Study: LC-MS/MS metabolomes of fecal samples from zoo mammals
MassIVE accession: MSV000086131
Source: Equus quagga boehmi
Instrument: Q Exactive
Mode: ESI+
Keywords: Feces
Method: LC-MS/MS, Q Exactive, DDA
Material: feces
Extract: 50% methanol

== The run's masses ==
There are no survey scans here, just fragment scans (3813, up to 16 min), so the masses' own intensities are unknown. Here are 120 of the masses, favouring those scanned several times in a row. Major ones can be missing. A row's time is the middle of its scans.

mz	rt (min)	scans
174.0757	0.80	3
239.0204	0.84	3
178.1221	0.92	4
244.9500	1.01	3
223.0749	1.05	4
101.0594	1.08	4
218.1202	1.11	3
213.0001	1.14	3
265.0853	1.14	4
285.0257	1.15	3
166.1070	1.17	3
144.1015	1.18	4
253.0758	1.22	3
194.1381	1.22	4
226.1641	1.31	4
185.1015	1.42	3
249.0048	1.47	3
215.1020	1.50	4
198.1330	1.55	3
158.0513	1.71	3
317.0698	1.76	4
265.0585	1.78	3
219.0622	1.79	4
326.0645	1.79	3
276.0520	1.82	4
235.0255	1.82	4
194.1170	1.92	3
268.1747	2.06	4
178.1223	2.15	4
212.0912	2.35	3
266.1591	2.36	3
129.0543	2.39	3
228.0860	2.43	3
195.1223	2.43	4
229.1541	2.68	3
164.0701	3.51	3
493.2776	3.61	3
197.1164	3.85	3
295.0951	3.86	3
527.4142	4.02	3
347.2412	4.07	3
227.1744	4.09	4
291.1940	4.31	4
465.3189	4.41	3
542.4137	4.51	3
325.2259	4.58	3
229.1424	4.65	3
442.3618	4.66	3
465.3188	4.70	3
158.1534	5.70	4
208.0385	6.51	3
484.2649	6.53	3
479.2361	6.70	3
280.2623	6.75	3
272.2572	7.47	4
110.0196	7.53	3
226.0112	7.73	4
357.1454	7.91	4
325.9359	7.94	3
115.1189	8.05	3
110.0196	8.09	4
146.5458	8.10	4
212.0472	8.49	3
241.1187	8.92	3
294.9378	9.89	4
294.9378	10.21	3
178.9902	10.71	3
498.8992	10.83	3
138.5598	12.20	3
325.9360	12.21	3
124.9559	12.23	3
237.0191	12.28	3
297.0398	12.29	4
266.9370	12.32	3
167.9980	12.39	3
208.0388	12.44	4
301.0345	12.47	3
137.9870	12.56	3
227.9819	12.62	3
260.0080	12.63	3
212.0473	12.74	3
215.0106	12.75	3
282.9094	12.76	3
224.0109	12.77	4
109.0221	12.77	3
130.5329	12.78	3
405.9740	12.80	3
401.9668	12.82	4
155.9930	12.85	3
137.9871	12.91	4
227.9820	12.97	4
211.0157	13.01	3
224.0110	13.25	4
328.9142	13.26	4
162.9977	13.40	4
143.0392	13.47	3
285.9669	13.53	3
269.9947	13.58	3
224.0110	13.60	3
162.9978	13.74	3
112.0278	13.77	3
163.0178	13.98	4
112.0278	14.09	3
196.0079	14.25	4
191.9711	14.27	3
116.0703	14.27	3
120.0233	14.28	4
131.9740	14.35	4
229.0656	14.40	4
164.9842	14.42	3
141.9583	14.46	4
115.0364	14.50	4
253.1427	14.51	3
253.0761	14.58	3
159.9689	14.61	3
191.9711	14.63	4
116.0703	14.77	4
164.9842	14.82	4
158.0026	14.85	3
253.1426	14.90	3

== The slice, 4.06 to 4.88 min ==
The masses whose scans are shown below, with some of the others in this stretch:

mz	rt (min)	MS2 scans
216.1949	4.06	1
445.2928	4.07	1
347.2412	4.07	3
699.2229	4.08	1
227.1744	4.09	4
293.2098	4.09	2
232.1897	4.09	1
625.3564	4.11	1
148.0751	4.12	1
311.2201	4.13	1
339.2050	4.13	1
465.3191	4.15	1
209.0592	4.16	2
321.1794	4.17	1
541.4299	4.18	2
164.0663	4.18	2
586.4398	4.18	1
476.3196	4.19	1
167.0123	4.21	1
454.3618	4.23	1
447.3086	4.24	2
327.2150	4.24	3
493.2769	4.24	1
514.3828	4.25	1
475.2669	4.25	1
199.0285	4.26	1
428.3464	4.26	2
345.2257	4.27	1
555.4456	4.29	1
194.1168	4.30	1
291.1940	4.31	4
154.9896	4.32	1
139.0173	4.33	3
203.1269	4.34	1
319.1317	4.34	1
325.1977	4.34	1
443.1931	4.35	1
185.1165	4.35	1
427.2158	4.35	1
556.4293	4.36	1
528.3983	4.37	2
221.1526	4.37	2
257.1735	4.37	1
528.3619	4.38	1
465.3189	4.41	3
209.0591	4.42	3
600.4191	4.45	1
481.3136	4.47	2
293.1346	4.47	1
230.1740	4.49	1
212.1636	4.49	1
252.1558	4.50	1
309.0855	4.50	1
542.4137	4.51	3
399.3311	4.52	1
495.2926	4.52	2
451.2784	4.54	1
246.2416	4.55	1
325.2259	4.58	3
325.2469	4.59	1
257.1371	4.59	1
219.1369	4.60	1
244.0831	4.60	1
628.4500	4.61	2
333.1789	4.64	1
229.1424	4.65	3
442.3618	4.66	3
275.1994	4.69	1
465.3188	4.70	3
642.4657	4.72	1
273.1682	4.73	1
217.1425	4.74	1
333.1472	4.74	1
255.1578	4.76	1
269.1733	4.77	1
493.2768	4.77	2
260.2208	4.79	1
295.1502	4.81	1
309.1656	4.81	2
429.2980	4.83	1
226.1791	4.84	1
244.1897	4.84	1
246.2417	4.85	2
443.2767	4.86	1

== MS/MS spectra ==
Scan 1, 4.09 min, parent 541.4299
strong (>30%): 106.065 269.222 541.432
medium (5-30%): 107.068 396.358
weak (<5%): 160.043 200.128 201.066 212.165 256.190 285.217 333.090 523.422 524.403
C29H57N4O5+; most likely C29H56N4O5 as [M+H]+. No structure assigned. Estimated probability 0.78.
Assigned peaks: 541.432 = C29H57N4O5+ (precursor); 523.422 = C29H55N4O4+ (loss of H2O); 396.358 = C23H46N3O2+; 285.217 = C15H29N2O3+; 269.222 = C15H29N2O2+; 256.190 = C14H26NO3+; 212.165 = C12H22NO2+; 201.066 = C11H9N2O2+; 106.065 = C7H8N+

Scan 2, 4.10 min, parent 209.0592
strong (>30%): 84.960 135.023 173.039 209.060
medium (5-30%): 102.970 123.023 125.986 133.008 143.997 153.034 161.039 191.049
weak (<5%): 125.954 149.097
Tentative composition C14H9O2+. Possibly formed in the source. Estimated probability 0.85.

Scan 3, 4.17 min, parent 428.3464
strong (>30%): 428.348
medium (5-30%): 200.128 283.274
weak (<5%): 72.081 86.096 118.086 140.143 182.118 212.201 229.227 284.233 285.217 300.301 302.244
Tentative composition C23H46N3O4+. A better scan would help confirm this. Estimated probability 0.75.
Assigned peaks: 428.348 = C23H46N3O4+ (precursor); 302.244 = C15H32N3O3+; 300.301 = C17H38N3O+; 285.217 = C15H29N2O3+; 283.274 = C17H35N2O+; 229.227 = C13H29N2O+; 212.201 = C13H26NO+; 200.128 = C10H18NO3+; 182.118 = C10H16NO2+; 140.143 = C9H18N+; 118.086 = C5H12NO2+; 86.096 = C5H12N+; 72.081 = C4H10N+

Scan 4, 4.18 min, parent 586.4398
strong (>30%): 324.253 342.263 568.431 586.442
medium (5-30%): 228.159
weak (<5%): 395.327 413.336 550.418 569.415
Level 4: C31H59N3O7 | [M+H]+.
Assigned peaks: 586.442 = C31H60N3O7+ (precursor); 568.431 = C31H58N3O6+ (loss of H2O); 413.336 = C23H45N2O4+; 342.263 = C19H36NO4+; 324.253 = C19H34NO3+; 228.159 = C12H22NO3+

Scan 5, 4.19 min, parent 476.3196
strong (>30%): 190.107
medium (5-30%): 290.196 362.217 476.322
Formula candidates: C24H46NO8+ 0.89. If C24H46NO8+: peaks explained: 362.217 C17H32NO7+, 290.196 C14H28NO5+, 190.107 C8H16NO4+.

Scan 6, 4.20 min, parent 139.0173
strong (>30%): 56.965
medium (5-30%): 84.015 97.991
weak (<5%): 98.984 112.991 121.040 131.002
Likely calcium adduct ion: CaC4H7N2O+. Estimated probability 0.92.

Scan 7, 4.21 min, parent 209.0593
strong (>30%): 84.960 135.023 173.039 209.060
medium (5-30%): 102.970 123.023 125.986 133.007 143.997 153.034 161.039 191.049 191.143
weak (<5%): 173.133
Mass differences fit H2O to 191.049, 2 H2O to 173.039.

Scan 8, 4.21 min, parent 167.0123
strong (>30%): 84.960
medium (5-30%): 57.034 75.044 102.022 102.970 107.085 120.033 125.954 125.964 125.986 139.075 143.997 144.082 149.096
Likely calcium adduct ion: CaC5H7N2O2+. Estimated probability 0.60.

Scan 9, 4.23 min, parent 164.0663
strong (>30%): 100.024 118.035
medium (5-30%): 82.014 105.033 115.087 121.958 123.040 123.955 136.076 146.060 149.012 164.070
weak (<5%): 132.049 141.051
No confident match or formula.

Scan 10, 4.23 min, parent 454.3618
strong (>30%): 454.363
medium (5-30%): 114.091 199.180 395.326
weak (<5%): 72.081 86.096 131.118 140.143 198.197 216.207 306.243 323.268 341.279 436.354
C25H48N3O4+; most likely C25H47N3O4 as [M+H]+. No structure assigned. Estimated probability 0.85.
Assigned peaks: 454.363 = C25H48N3O4+ (precursor); 436.354 = C25H46N3O3+ (loss of H2O); 395.326 = C23H43N2O3+ (loss of C2H5NO); 341.279 = C19H37N2O3+; 323.268 = C19H35N2O2+; 306.243 = C19H32NO2+; 216.207 = C11H26N3O+; 199.180 = C11H23N2O+; 198.197 = C11H24N3+; 140.143 = C9H18N+; 114.091 = C6H12NO+; 86.096 = C5H12N+; 72.081 = C4H10N+

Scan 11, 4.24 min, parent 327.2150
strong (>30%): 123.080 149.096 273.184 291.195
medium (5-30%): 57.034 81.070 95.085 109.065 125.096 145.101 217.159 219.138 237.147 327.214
C18H31O5+; most likely C18H30O5 as [M+H]+. No structure assigned. Estimated probability 0.86.
Assigned peaks: 327.214 = C18H31O5+ (precursor); 291.195 = C18H27O3+ (loss of 2 H2O); 273.184 = C18H25O2+ (loss of 3 H2O); 217.159 = C15H21O+; 149.096 = C10H13O+; 145.101 = C11H13+; 125.096 = C8H13O+; 123.080 = C8H11O+; 109.065 = C7H9O+; 95.085 = C7H11+; 81.070 = C6H9+; 57.034 = C3H5O+

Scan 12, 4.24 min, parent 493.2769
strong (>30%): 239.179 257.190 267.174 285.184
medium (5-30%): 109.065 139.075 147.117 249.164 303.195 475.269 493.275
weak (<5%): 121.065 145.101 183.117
Tentative composition C27H41O8+. This ion alone may not settle the call. Estimated probability 0.66.
Assigned peaks: 493.275 = C27H41O8+ (precursor); 475.269 = C27H39O7+ (loss of H2O); 303.195 = C19H27O3+; 285.184 = C19H25O2+; 267.174 = C19H23O+; 257.190 = C18H25O+; 249.164 = C19H21+; 239.179 = C18H23+; 147.117 = C11H15+; 145.101 = C11H13+; 139.075 = C8H11O2+; 121.065 = C8H9O+; 109.065 = C7H9O+

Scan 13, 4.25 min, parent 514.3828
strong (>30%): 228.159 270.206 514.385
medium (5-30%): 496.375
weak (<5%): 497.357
C27H52N3O6+; most likely C27H51N3O6 as [M+H]+. No structure assigned. Estimated probability 0.98. Likely class: Fatty Acyls.
Assigned peaks: 514.385 = C27H52N3O6+ (precursor); 496.375 = C27H50N3O5+ (loss of H2O); 270.206 = C15H28NO3+; 228.159 = C12H22NO3+

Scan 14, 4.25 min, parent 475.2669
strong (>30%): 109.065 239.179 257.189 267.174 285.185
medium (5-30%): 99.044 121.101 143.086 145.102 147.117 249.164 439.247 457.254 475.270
Tentative composition C27H39O7+. Estimated probability 0.78.
Assigned peaks: 475.270 = C27H39O7+ (precursor); 439.247 = C27H35O5+ (loss of 2 H2O); 285.185 = C19H25O2+; 267.174 = C19H23O+; 257.189 = C18H25O+; 249.164 = C19H21+; 239.179 = C18H23+; 147.117 = C11H15+; 145.102 = C11H13+; 143.086 = C11H11+; 121.101 = C9H13+; 109.065 = C7H9O+; 99.044 = C5H7O2+

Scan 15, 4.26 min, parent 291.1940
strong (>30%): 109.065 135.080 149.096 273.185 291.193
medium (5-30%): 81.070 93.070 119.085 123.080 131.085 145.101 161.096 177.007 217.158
Appears at about the same time as scan 11, and together they fit one molecule, C18H30O5, as [M+H]+ there and [M+H-2H2O]+ here. So this ion is probably C18H27O3+.
Assigned peaks: 291.193 = C18H27O3+ (precursor); 273.185 = C18H25O2+ (loss of H2O); 161.096 = C11H13O+; 149.096 = C10H13O+; 145.101 = C11H13+; 135.080 = C9H11O+; 131.085 = C10H11+; 123.080 = C8H11O+; 119.085 = C9H11+; 109.065 = C7H9O+; 93.070 = C7H9+; 81.070 = C6H9+

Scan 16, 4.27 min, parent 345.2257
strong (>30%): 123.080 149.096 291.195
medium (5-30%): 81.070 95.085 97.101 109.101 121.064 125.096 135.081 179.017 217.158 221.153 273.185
C18H33O6+; most likely C18H32O6 as [M+H]+. No structure assigned. Estimated probability 0.93.
Possible structures for C18H32O6 [M+H]+ (probability): 0.08 delta14-9-PhytoF, CCC(O)C=CC(O)C1CC(O)C(CCCCCCCC(=O)O)O1; 0.05 FA 18:2+4O, CCC(O)C1CC(O)C(C=CC(O)CCCCCCCC(=O)O)O1; 0.04 delta14-10-PhytoF, CCC(O)C=CC1OC(C(O)CCCCCCCC(=O)O)CC1O; 0.83 none of these
Assigned peaks: 291.195 = C18H27O3+ (loss of 3 H2O); 273.185 = C18H25O2+; 217.158 = C15H21O+; 149.096 = C10H13O+; 135.081 = C9H11O+; 125.096 = C8H13O+; 123.080 = C8H11O+; 121.064 = C8H9O+; 109.101 = C8H13+; 97.101 = C7H13+; 95.085 = C7H11+; 81.070 = C6H9+

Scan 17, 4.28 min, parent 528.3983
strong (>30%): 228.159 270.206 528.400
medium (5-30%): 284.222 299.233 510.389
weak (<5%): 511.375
C28H54N3O6+; most likely C28H53N3O6 as [M+H]+. No structure assigned. Estimated probability 0.71.
Possible structures for C28H53N3O6 [M+H]+ (probability): 0.11 O=C(O)CCCCCCCCCCC(=O)NCCCCNCCCNC(=O)CCCCCCCC(=O)O (in silico); 0.03 O=C(O)CCCCCCCCCCC(=O)NCCCNCCCCNC(=O)CCCCCCCC(=O)O (in silico); 0.86 none of these
Assigned peaks: 528.400 = C28H54N3O6+ (precursor); 511.375 = C28H51N2O6+ (loss of NH3); 510.389 = C28H52N3O5+ (loss of H2O); 299.233 = C16H31N2O3+; 284.222 = C16H30NO3+; 270.206 = C15H28NO3+; 228.159 = C12H22NO3+

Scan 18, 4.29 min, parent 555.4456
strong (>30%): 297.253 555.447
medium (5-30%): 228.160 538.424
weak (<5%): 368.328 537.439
C30H59N4O5+; most likely C30H58N4O5 as [M+H]+. No structure assigned. Estimated probability 0.83. Likely class: Fatty Acyls. A better scan would help confirm this.
Possible structures for C30H58N4O5 [M+H]+ (probability): 0.10 CC(=O)NCCCCNCCCCCN(CCCCNC(C)=O)C(=O)CCCCCCCCCCCC(=O)O (in silico); 0.03 CC(=O)NCCCCNCCCCCNC(=O)CCCCCNC(=O)CCCCCCCCCCCC(=O)O (in silico); 0.87 none of these
Assigned peaks: 555.447 = C30H59N4O5+ (precursor); 537.439 = C30H57N4O4+ (loss of H2O); 297.253 = C17H33N2O2+; 228.160 = C12H22NO3+

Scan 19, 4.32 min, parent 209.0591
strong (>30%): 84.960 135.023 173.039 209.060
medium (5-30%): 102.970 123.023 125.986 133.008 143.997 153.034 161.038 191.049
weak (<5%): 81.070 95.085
Mass differences fit H2O to 191.049, 2 H2O to 173.039. By mass alone: 95.085 C7H11+, 81.070 C6H9+.

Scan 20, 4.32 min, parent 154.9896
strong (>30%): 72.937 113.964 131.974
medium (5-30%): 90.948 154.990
Reads as inorganic or metal-containing ion. Estimated probability 0.80.

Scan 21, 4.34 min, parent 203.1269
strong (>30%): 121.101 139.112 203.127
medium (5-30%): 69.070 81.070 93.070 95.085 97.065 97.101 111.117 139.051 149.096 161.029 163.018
Sebacic acid, C10H18O4, [M+H]+, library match (level 2). SMILES O=C(O)CCCCCCCCC(=O)O. Class: Fatty Acyls.
Assigned peaks: 203.127 = C10H19O4+ (precursor); 149.096 = C10H13O+ (loss of 3 H2O); 139.112 = C9H15O+ (loss of CH2O2 + H2O); 121.101 = C9H13+; 111.117 = C8H15+ (loss of C2H4O4); 97.101 = C7H13+; 97.065 = C6H9O+; 95.085 = C7H11+; 93.070 = C7H9+; 81.070 = C6H9+; 69.070 = C5H9+

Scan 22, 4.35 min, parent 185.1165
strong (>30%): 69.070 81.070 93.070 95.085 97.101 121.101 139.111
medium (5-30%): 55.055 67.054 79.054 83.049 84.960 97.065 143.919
Appears at about the same time as scan 21, and together they fit one molecule, C10H18O4, as [M+H]+ there and [M+H-H2O]+ here. So this ion is probably C10H17O3+.
Possible structures for C10H18O4 [M+H-H2O]+ (probability): 0.36 Sebacic acid, O=C(O)CCCCCCCCC(=O)O; 0.64 none of these
Assigned peaks: 139.111 = C9H15O+ (loss of CH2O2); 121.101 = C9H13+ (loss of CH2O2 + H2O); 97.101 = C7H13+ (loss of C3H4O3); 97.065 = C6H9O+ (loss of C4H8O2); 95.085 = C7H11+ (loss of C3H6O3); 93.070 = C7H9+ (loss of C3H8O3); 83.049 = C5H7O+; 81.070 = C6H9+; 79.054 = C6H7+; 69.070 = C5H9+; 67.054 = C5H7+; 55.055 = C4H7+

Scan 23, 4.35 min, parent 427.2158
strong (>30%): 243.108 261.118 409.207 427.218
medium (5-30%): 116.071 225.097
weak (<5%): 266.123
Mass differences fit H2O to 409.207. By mass alone: 116.071 C5H10NO2+.

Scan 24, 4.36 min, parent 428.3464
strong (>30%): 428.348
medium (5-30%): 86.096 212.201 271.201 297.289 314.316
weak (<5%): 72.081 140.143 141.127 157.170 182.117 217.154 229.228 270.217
C23H46N3O4+; most likely C23H45N3O4 as [M+H]+. No structure assigned. Estimated probability 0.89. Likely class: Fatty Acyls.
Possible structures for C23H45N3O4 [M+H]+ (probability): 0.19 CCCCCCCCC(=O)NCCCCNCCCCCNC(=O)CCCC(=O)O (in silico); 0.81 none of these
Assigned peaks: 428.348 = C23H46N3O4+ (precursor); 314.316 = C18H40N3O+; 297.289 = C18H37N2O+; 271.201 = C14H27N2O3+; 270.217 = C14H28N3O2+; 229.228 = C13H29N2O+; 217.154 = C10H21N2O3+; 212.201 = C13H26NO+; 182.117 = C10H16NO2+; 157.170 = C9H21N2+; 141.127 = C9H17O+; 140.143 = C9H18N+; 86.096 = C5H12N+; 72.081 = C4H10N+

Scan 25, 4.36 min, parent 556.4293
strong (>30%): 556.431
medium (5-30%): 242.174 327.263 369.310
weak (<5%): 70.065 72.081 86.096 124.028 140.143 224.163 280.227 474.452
By mass alone: 140.143 C9H18N+, 86.096 C5H12N+, 72.081 C4H10N+, 70.065 C4H8N+.

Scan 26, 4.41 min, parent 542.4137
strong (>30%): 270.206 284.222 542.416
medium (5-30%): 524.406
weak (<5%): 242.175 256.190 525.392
Tentative composition C29H56N3O6+. Estimated probability 0.61.
Assigned peaks: 542.416 = C29H56N3O6+ (precursor); 524.406 = C29H54N3O5+ (loss of H2O); 284.222 = C16H30NO3+; 270.206 = C15H28NO3+; 256.190 = C14H26NO3+; 242.175 = C13H24NO3+

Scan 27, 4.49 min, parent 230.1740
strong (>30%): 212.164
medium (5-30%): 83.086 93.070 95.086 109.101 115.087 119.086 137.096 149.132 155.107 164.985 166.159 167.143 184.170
C12H24NO3+; most likely C12H23NO3 as [M+H]+. No structure assigned. Estimated probability 0.94. Likely class: Fatty Acyls.
Possible structures for C12H23NO3 [M+H]+ (probability): 0.21 12-amino-12-oxododecanoic acid, NC(=O)CCCCCCCCCCC(=O)O (in silico); 0.79 none of these
Assigned peaks: 212.164 = C12H22NO2+ (loss of H2O); 184.170 = C11H22NO+ (loss of CH2O2); 167.143 = C11H19O+ (loss of CH5NO2); 166.159 = C11H20N+ (loss of CH2O2 + H2O); 155.107 = C9H15O2+ (loss of C3H9NO); 149.132 = C11H17+; 137.096 = C9H13O+; 119.086 = C9H11+; 109.101 = C8H13+; 95.086 = C7H11+; 93.070 = C7H9+; 83.086 = C6H11+

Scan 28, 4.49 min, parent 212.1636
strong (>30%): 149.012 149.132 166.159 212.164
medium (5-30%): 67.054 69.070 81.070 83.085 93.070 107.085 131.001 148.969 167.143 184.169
Appears at about the same time as scan 27, and together they fit one molecule, C12H23NO3, as [M+H]+ there and [M+H-H2O]+ here. That would make the ion C12H22NO2+.
Assigned peaks: 212.164 = C12H22NO2+ (precursor); 184.169 = C11H22NO+ (loss of CO); 167.143 = C11H19O+ (loss of CH3NO); 166.159 = C11H20N+ (loss of CH2O2); 149.132 = C11H17+ (loss of CH5NO2); 107.085 = C8H11+; 93.070 = C7H9+; 83.085 = C6H11+; 81.070 = C6H9+; 69.070 = C5H9+; 67.054 = C5H7+

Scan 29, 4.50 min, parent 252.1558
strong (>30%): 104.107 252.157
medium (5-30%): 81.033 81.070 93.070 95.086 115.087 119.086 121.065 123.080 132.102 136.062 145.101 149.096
Comes out with scan 27, and together they fit one molecule, C12H23NO3, as [M+H]+ there and [M+Na]+ here. The ion is then C12H23NNaO3+.
Assigned peaks: 252.157 = C12H23NNaO3+ (precursor); 149.096 = C10H13O+; 145.101 = C11H13+; 132.102 = C6H14NO2+; 123.080 = C8H11O+; 121.065 = C8H9O+; 119.086 = C9H11+; 104.107 = C5H14NO+; 95.086 = C7H11+; 93.070 = C7H9+; 81.070 = C6H9+; 81.033 = C5H5O+

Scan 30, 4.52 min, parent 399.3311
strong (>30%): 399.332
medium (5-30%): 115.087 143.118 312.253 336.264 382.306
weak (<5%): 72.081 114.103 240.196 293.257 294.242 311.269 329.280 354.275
C21H43N4O3+; most likely C21H42N4O3 as [M+H]+. No structure assigned. Estimated probability 0.89.
Assigned peaks: 399.332 = C21H43N4O3+ (precursor); 382.306 = C21H40N3O3+ (loss of NH3); 354.275 = C19H36N3O3+ (loss of C2H7N); 336.264 = C19H34N3O2+; 329.280 = C18H37N2O3+ (loss of C3H6N2); 312.253 = C18H34NO3+ (loss of C3H9N3); 311.269 = C18H35N2O2+ (loss of C3H8N2O); 294.242 = C18H32NO2+; 240.196 = C14H26NO2+; 143.118 = C7H15N2O+; 115.087 = C5H11N2O+; 114.103 = C5H12N3+; 72.081 = C4H10N+

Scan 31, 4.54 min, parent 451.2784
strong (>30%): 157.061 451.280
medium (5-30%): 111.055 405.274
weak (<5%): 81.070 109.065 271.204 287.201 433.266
The ion is C24H39N2O6+. Estimated probability 0.97.
Assigned peaks: 451.280 = C24H39N2O6+ (precursor); 405.274 = C23H37N2O4+ (loss of CH2O2); 157.061 = C6H9N2O3+; 111.055 = C5H7N2O+; 109.065 = C7H9O+; 81.070 = C6H9+

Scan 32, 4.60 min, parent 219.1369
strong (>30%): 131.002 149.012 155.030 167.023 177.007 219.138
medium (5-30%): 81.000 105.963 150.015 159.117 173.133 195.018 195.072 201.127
Tentative composition C14H19O2+. Much of the strong signal is not assigned to this ion.

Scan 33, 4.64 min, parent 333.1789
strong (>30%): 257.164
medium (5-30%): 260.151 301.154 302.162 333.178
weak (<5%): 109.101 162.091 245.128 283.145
Tentative composition C18H25N2O4+. Estimated probability 0.77.
Assigned peaks: 333.178 = C18H25N2O4+ (precursor); 301.154 = C17H21N2O3+ (loss of CH4O); 257.164 = C16H21N2O+ (loss of C2H4O3)

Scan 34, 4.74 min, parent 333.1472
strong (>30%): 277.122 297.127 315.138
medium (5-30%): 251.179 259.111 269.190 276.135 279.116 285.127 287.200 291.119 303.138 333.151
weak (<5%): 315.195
Tentative composition C22H21O3+. Estimated probability 0.60.
Assigned peaks: 333.151 = C22H21O3+ (precursor); 315.138 = C22H19O2+ (loss of H2O); 303.138 = C21H19O2+ (loss of CH2O); 297.127 = C22H17O+ (loss of 2 H2O); 285.127 = C21H17O+ (loss of CH4O2); 279.116 = C22H15+ (loss of 3 H2O); 277.122 = C19H17O2+ (loss of C3H4O); 259.111 = C19H15O+ (loss of C3H6O2)

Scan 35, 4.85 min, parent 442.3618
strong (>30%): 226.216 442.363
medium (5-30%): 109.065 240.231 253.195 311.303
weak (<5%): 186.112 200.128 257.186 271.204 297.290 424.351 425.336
Tentative composition C24H48N3O4+. Estimated probability 0.66.
Assigned peaks: 442.363 = C24H48N3O4+ (precursor); 297.290 = C18H37N2O+; 240.231 = C15H30NO+; 226.216 = C14H28NO+; 200.128 = C10H18NO3+; 109.065 = C7H9O+

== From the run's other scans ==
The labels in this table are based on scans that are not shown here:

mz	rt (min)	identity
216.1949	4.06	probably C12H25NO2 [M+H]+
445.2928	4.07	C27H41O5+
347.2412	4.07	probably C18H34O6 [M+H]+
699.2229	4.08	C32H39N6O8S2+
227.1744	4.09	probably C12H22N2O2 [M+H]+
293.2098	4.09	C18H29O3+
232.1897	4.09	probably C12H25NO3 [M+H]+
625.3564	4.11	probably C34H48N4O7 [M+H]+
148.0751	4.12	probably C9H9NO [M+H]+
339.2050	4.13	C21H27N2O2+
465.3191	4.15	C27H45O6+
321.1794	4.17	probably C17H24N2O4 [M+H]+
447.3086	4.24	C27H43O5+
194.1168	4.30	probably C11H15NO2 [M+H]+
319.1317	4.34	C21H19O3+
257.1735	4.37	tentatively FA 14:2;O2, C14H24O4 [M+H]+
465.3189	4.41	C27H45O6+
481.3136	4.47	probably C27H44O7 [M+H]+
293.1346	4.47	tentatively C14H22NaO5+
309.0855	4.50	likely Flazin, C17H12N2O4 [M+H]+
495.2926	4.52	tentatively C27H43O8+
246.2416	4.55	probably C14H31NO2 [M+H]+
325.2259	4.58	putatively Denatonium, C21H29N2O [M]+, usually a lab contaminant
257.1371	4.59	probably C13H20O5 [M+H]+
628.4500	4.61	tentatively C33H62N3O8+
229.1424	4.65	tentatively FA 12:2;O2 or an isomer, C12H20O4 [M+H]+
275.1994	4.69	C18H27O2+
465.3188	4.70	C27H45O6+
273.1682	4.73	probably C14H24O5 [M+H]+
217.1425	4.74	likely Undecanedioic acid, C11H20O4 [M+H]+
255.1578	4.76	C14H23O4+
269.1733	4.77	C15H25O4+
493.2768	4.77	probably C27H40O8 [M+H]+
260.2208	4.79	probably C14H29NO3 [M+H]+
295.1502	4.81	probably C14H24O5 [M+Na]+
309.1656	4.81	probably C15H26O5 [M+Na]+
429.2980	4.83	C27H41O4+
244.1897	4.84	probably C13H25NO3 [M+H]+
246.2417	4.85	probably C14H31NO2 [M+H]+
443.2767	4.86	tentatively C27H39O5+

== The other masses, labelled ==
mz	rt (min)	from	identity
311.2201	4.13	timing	probably [M+H-2H2O]+ of the molecule that gives 347.2412 (C18H34O6)
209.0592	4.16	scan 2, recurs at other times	tentatively C14H9O2+ (perhaps background, or a peak's tail)
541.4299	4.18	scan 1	probably C29H56N4O5 [M+H]+
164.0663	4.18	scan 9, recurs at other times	unassigned (perhaps background, or a peak's tail)
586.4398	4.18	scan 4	probably C31H59N3O7 [M+H]+
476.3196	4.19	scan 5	unassigned
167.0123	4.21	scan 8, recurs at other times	probably a calcium adduct ion (perhaps background, or a peak's tail)
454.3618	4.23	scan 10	probably C25H47N3O4 [M+H]+
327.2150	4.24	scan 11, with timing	probably [M+H-H2O]+ of the molecule that gives 345.2257 (C18H32O6)
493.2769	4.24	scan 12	tentatively C27H41O8+
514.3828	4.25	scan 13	probably C27H51N3O6 [M+H]+
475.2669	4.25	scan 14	tentatively C27H39O7+
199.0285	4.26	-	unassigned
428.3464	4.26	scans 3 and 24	probably C23H45N3O4 [M+H]+
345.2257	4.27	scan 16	probably C18H32O6 [M+H]+
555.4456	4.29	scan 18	probably C30H58N4O5 [M+H]+
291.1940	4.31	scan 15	C18H27O3+
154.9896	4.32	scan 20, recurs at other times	probably an inorganic or metal-containing ion (perhaps background, or a peak's tail)
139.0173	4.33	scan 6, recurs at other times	probably a calcium adduct ion (perhaps background, or a peak's tail)
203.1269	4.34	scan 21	putatively Sebacic acid, C10H18O4 [M+H]+
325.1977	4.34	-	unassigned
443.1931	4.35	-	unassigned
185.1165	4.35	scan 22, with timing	probably [M+H-H2O]+ of the molecule that gives 203.1269 (putatively Sebacic acid)
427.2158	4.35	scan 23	unassigned
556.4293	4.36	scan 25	unassigned
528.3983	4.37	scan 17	probably C28H53N3O6 [M+H]+
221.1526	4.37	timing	probably [M+H-2H2O]+ of the molecule that gives 257.1735 (tentatively FA 14:2;O2)
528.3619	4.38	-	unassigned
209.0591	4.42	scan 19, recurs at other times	unassigned (perhaps background, or a peak's tail)
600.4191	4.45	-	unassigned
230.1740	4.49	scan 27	probably C12H23NO3 [M+H]+
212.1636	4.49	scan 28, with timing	probably [M+H-H2O]+ of the molecule that gives 230.1740 (C12H23NO3)
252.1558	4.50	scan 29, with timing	probably [M+Na]+ of the molecule that gives 230.1740 (C12H23NO3)
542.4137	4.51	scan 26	tentatively C29H56N3O6+
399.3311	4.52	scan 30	probably C21H42N4O3 [M+H]+
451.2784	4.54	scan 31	C24H39N2O6+
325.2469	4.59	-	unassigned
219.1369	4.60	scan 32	tentatively C14H19O2+ (the spectrum may be mixed)
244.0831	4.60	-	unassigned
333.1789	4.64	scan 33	tentatively C18H25N2O4+
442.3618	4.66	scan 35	tentatively C24H48N3O4+
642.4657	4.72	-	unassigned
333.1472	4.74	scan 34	tentatively C22H21O3+
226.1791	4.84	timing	probably [M+H-H2O]+ of the molecule that gives 244.1897 (C13H25NO3)

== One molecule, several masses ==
- At 4.07 min, 2 masses probably come from one molecule, C18H34O6: 347.2412 [M+H]+ and 311.2201 [M+H-2H2O]+.
- At 4.27 min, 2 masses probably come from one molecule, C18H32O6: 345.2257 [M+H]+ and 327.2150 [M+H-H2O]+.
- At 4.34 min, 2 masses probably come from one molecule, putatively Sebacic acid (C10H18O4): 203.1269 [M+H]+ and 185.1165 [M+H-H2O]+.
- At 4.37 min, 2 masses probably come from one molecule, tentatively FA 14:2;O2 (C14H24O4): 257.1735 [M+H]+ and 221.1526 [M+H-2H2O]+.
- At 4.49 min, 3 masses probably come from one molecule, C12H23NO3: 230.1740 [M+H]+, 252.1558 [M+Na]+ and 212.1636 [M+H-H2O]+.
- At 4.84 min, 2 masses probably come from one molecule, C13H25NO3: 244.1897 [M+H]+ and 226.1791 [M+H-H2O]+.